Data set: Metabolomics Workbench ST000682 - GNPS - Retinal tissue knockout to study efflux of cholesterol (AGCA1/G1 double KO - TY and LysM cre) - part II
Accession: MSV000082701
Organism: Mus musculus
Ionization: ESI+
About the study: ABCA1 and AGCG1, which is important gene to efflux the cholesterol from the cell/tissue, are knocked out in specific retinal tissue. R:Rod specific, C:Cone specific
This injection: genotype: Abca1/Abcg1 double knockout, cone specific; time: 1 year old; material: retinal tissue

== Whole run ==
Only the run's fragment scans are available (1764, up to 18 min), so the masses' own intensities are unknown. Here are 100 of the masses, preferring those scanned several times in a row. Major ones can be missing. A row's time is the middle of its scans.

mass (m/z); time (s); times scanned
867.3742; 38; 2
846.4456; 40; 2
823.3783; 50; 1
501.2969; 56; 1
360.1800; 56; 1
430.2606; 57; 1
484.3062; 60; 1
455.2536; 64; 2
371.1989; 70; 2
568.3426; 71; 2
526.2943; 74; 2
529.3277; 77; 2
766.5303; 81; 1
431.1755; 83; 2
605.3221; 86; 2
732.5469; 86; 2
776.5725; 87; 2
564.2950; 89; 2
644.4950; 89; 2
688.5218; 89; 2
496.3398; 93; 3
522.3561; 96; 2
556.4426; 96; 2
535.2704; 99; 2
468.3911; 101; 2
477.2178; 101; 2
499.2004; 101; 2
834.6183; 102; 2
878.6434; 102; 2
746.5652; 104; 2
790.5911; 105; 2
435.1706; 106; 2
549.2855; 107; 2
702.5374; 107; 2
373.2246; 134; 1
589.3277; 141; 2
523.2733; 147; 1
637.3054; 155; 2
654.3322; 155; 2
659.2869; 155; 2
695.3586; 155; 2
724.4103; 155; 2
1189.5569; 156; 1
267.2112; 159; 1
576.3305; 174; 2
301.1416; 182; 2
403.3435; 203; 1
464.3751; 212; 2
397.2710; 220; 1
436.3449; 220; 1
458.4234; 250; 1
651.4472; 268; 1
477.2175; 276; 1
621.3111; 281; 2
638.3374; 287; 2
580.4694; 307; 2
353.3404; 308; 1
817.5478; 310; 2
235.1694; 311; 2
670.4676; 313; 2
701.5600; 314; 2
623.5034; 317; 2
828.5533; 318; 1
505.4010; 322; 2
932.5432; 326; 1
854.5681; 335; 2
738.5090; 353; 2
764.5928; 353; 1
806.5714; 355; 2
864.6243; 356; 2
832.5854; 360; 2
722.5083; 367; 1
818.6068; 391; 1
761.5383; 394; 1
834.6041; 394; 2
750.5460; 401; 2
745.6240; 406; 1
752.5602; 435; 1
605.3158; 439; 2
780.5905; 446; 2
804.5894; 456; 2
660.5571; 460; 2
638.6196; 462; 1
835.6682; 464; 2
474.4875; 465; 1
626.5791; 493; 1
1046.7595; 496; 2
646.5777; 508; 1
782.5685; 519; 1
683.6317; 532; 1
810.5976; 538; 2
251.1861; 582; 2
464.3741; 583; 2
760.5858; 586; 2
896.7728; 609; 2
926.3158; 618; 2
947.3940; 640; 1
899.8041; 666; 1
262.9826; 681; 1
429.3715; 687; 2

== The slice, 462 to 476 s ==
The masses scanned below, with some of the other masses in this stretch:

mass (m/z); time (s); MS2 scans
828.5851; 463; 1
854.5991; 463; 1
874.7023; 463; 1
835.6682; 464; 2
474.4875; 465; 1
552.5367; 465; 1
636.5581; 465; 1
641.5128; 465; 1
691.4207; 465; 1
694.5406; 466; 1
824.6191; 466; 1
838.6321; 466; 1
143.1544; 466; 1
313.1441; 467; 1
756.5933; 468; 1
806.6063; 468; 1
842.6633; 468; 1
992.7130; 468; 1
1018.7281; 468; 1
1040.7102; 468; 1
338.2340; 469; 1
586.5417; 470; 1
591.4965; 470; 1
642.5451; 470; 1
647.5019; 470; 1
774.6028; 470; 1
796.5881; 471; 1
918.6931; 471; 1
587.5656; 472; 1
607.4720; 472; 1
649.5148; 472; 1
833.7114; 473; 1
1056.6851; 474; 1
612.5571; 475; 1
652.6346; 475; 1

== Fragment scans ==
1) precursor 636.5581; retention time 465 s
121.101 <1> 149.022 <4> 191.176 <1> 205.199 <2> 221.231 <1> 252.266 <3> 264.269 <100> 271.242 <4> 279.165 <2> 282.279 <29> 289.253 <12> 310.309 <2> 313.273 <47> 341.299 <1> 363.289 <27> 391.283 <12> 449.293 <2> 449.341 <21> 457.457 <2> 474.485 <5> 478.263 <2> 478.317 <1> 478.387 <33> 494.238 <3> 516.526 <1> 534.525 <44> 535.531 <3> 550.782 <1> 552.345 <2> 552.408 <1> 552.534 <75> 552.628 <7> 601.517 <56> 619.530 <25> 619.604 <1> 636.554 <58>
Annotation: Ion formula C39H74NO5+; adduct and structure open. Estimated probability 0.99. Likely class: Glycerolipids.
Peak assignments: 264.269 C18H34N+; 282.279 C18H36NO+; 289.253 C20H33O+; 313.273 C19H37O3+; 363.289 C23H39O3+; 478.387 C29H52NO4+; 534.525 C35H68NO2+; 552.534 C35H70NO3+ loss of C4H4O2; 601.517 C39H69O4+ loss of H2O + NH3; 619.530 C39H71O5+ loss of NH3; 636.554 C39H74NO5+ (precursor)

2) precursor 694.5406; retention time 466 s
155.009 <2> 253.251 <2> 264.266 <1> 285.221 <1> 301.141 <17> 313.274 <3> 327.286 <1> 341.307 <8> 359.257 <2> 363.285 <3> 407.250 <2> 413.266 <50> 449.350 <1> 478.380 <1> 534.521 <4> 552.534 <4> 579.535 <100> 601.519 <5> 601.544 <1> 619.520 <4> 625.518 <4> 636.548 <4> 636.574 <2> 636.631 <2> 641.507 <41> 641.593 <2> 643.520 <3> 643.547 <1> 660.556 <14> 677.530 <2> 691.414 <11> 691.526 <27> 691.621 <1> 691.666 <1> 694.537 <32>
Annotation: Ion formula C37H77NO8P+; adduct and structure open.

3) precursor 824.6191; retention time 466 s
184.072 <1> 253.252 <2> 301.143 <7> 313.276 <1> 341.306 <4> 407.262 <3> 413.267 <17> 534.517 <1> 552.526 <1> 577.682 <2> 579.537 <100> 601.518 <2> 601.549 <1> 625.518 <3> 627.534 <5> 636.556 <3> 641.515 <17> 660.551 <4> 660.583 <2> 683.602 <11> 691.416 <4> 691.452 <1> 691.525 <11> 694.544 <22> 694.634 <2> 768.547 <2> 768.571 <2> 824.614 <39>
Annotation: Tentatively the lipid PE 42:4 (C47H86NO8P, [M+H]+). Estimated probability 0.61.
Peak assignments: 627.534 C41H71O4+; 824.614 C47H87NO8P+ (precursor)

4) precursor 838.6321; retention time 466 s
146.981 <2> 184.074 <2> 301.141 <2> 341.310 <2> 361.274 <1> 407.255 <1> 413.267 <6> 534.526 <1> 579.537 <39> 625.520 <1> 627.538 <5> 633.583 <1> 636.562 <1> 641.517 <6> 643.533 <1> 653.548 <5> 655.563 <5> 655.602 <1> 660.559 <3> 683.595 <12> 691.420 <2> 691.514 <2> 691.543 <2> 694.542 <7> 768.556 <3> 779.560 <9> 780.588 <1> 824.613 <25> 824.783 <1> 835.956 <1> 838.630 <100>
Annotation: Likely the lipid PC 38:1 (C46H90NO8P, [M+Na]+). A better scan would help confirm this. Estimated probability 0.72.
Peak assignments: 146.981 C2H5NaO4P+; 579.537 C37H71O4+; 768.556 C41H80NNaO8P+ loss of C5H10; 779.560 C43H81NaO8P+ loss of C3H9N; 824.613 C45H88NNaO8P+ loss of CH2; 838.630 C46H90NNaO8P+ (precursor)

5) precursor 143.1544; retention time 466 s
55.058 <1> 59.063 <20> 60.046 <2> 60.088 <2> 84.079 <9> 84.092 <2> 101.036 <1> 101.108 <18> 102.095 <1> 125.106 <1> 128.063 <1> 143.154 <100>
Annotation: Best ion formula, uncertain: C8H19N2+. This ion alone may not settle the call.

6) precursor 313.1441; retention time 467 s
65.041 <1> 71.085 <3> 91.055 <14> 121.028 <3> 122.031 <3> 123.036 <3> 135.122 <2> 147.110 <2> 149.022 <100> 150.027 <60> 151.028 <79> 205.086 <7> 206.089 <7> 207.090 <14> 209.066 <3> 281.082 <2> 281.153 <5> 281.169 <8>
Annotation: Ion formula C19H21O4+; adduct and structure open. A better scan would help confirm this. Much of the strong signal is not assigned to this ion.

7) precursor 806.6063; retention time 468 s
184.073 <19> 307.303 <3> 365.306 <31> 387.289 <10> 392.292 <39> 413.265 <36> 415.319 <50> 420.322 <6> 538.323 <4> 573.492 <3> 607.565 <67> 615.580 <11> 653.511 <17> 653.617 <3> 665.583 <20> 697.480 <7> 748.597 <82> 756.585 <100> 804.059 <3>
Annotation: Ion formula C47H85NO7P+; adduct and structure open. Estimated probability 0.92. Likely class: Glycerophospholipids.
Peak assignments: 184.073 C5H15NO4P+; 365.306 C23H41O3+; 387.289 C25H39O3+; 392.292 C20H43NO4P+; 413.265 C19H42O7P+; 415.319 C27H43O3+; 420.322 C22H47NO4P+; 607.565 C39H75O4+; 748.597 C45H83NO5P+ loss of C2H2O2; 756.585 C43H83NO7P+ loss of C4H2

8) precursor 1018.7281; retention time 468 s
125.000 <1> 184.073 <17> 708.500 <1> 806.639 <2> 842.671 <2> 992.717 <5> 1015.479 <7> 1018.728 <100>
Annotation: Likely the lipid PC 54:12 (C62H100NO8P, [M+H]+). Estimated probability 0.88.
Peak assignments: 125.000 C2H6O4P+; 184.073 C5H15NO4P+; 992.717 C61H101O8P+•; 1018.728 C62H101NO8P+ (precursor)

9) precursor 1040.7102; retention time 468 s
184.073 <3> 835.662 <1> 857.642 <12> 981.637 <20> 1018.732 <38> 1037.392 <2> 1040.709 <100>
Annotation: Elutes with scan 8, and together they fit one molecule, C62H100NO8P, as [M+H]+ there and [M+Na]+ here. So this ion is probably C62H100NNaO8P+.

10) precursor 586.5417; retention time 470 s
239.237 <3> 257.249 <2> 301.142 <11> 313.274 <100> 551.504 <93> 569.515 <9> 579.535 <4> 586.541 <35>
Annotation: diacylglycerol; DG 16:0_16:0; C35H68O5; [M+NH4]+. Branching and the place of the chain on the backbone are not determined.
Peak assignments: 313.274 C19H37O3+; 551.504 C35H67O4+ loss of H2O + NH3; 569.515 C35H69O5+ loss of NH3; 586.541 C35H72NO5+ (precursor)

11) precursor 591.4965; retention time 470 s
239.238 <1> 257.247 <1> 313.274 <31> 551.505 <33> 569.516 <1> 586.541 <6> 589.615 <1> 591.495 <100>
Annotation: Elutes with scan 10, and the two masses fit one molecule, C35H68O5, as [M+NH4]+ there and [M+Na]+ here. The ion is then C35H68NaO5+.
Peak assignments: 313.274 C19H37O3+; 551.505 C35H67O4+ loss of HNaO; 591.495 C35H68NaO5+ (precursor)

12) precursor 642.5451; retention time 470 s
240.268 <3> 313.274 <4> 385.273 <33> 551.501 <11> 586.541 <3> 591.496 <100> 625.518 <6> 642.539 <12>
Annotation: Best ion formula, uncertain: C41H72NO4+.

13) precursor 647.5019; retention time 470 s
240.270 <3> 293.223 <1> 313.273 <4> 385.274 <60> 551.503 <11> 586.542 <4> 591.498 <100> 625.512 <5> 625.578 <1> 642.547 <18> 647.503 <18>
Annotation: Best ion formula, uncertain: C41H68NaO4+. This ion alone may not settle the call. Much of the strong signal is not assigned to this ion.

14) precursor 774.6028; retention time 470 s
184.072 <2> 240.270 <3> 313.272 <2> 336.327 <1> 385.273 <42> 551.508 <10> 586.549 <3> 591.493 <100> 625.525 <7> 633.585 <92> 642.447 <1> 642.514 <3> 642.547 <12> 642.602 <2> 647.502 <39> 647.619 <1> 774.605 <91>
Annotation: PE 38:1, C43H84NO8P, [M+H]+; phosphatidylethanolamine by its class-specific fragments. Sum composition; the individual chains are not resolved.
Peak assignments: 633.585 C41H77O4+; 642.547 C41H72NO4+; 647.502 C36H72O7P+; 774.605 C43H85NO8P+ (precursor)

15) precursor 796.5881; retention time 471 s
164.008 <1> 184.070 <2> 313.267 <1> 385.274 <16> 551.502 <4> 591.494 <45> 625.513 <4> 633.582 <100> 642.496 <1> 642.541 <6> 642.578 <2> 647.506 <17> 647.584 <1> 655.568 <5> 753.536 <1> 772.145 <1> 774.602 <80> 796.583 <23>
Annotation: Appears at about the same time as scan 14, and the two masses fit one molecule, C43H84NO8P, as [M+H]+ there and [M+Na]+ here. So this ion is probably C43H84NNaO8P+.
Peak assignments: 385.274 C25H37O3+; 591.494 C35H68NaO5+; 796.583 C43H84NNaO8P+ (precursor)

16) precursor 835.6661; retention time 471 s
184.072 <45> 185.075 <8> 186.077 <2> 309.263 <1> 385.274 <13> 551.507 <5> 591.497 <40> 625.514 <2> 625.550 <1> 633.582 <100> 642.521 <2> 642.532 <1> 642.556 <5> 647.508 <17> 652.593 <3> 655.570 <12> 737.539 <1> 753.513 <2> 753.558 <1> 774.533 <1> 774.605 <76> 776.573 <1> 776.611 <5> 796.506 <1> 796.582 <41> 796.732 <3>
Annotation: Likely the lipid SM 42:2;O2 (C47H93N2O6P, [M+Na]+). A better scan would help confirm this. Estimated probability 0.76.

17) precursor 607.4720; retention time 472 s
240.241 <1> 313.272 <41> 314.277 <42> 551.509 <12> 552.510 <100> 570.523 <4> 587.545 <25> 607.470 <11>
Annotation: Elutes with scan 10, and the two masses fit one molecule, C35H68O5, as [M+NH4]+ there and [M+K]+ here. That would make the ion C35H68KO5+.
Peak assignments: 313.272 C19H37O3+; 607.470 C35H68KO5+ (precursor)

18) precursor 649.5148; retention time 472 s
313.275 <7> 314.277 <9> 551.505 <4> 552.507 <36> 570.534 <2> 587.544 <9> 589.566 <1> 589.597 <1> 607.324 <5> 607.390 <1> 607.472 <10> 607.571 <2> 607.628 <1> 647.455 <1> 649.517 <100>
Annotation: Best ion formula, uncertain: C41H70NaO4+. This ion alone may not settle the call.

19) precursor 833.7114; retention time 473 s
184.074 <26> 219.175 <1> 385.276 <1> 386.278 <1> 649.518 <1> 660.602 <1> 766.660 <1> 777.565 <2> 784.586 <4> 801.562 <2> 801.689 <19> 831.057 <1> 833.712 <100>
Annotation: Best ion formula, uncertain: C47H98N2O7P+. A better scan would help confirm this. Estimated probability 0.80.
Peak assignments: 184.074 C5H15NO4P+; 801.689 C46H94N2O6P+ loss of CH4O; 833.712 C47H98N2O7P+ (precursor)

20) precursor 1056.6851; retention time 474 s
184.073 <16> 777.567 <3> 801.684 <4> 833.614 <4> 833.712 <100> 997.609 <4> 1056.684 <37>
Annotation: Best ion formula, uncertain: C62H100KNO8P+. This ion alone may not settle the call.

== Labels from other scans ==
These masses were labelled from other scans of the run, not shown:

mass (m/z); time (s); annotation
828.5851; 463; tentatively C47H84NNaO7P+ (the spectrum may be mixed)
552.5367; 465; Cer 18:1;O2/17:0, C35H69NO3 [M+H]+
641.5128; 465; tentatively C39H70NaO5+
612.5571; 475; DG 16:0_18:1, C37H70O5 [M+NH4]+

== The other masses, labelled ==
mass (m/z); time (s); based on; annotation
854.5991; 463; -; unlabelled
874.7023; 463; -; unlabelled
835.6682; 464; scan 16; likely SM 42:2;O2, C47H93N2O6P [M+Na]+
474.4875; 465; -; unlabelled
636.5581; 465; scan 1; C39H74NO5+
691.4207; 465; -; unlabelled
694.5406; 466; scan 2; probably C37H77NO8P+
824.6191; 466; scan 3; tentatively PE 42:4, C47H86NO8P [M+H]+
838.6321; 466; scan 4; likely PC 38:1, C46H90NO8P [M+Na]+
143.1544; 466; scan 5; tentatively C8H19N2+
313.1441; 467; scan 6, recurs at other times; probably C19H21O4+ (the spectrum may be mixed) (perhaps background, or a peak's tail)
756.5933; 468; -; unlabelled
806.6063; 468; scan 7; C47H85NO7P+
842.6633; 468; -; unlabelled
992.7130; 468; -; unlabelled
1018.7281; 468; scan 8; likely PC 54:12, C62H100NO8P [M+H]+
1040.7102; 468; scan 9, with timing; probably [M+Na]+ of the molecule that gives 1018.7281 (likely PC 54:12)
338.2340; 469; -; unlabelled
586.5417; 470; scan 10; DG 16:0_16:0, C35H68O5 [M+NH4]+
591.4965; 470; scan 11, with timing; probably [M+Na]+ of the molecule that gives 586.5417 (DG 16:0_16:0)
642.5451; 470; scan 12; tentatively C41H72NO4+
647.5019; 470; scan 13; tentatively C41H68NaO4+ (the spectrum may be mixed)
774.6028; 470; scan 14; PE 38:1, C43H84NO8P [M+H]+
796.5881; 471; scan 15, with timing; probably [M+Na]+ of the molecule that gives 774.6028 (PE 38:1)
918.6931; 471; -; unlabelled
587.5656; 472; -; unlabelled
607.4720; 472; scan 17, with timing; probably [M+K]+ of the molecule that gives 586.5417 (DG 16:0_16:0)
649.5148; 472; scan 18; tentatively C41H70NaO4+
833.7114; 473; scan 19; tentatively C47H98N2O7P+
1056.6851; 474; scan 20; tentatively C62H100KNO8P+
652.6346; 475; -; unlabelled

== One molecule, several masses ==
- At 468 s, 2 masses probably come from one molecule, likely PC 54:12 (C62H100NO8P): 1018.7281 [M+H]+ and 1040.7102 [M+Na]+.
- At 470 s, 3 masses probably come from one molecule, DG 16:0_16:0 (C35H68O5): 586.5417 [M+NH4]+, 591.4965 [M+Na]+ and 607.4720 [M+K]+.
- At 470 s, 2 masses probably come from one molecule, PE 38:1 (C43H84NO8P): 774.6028 [M+H]+ and 796.5881 [M+Na]+.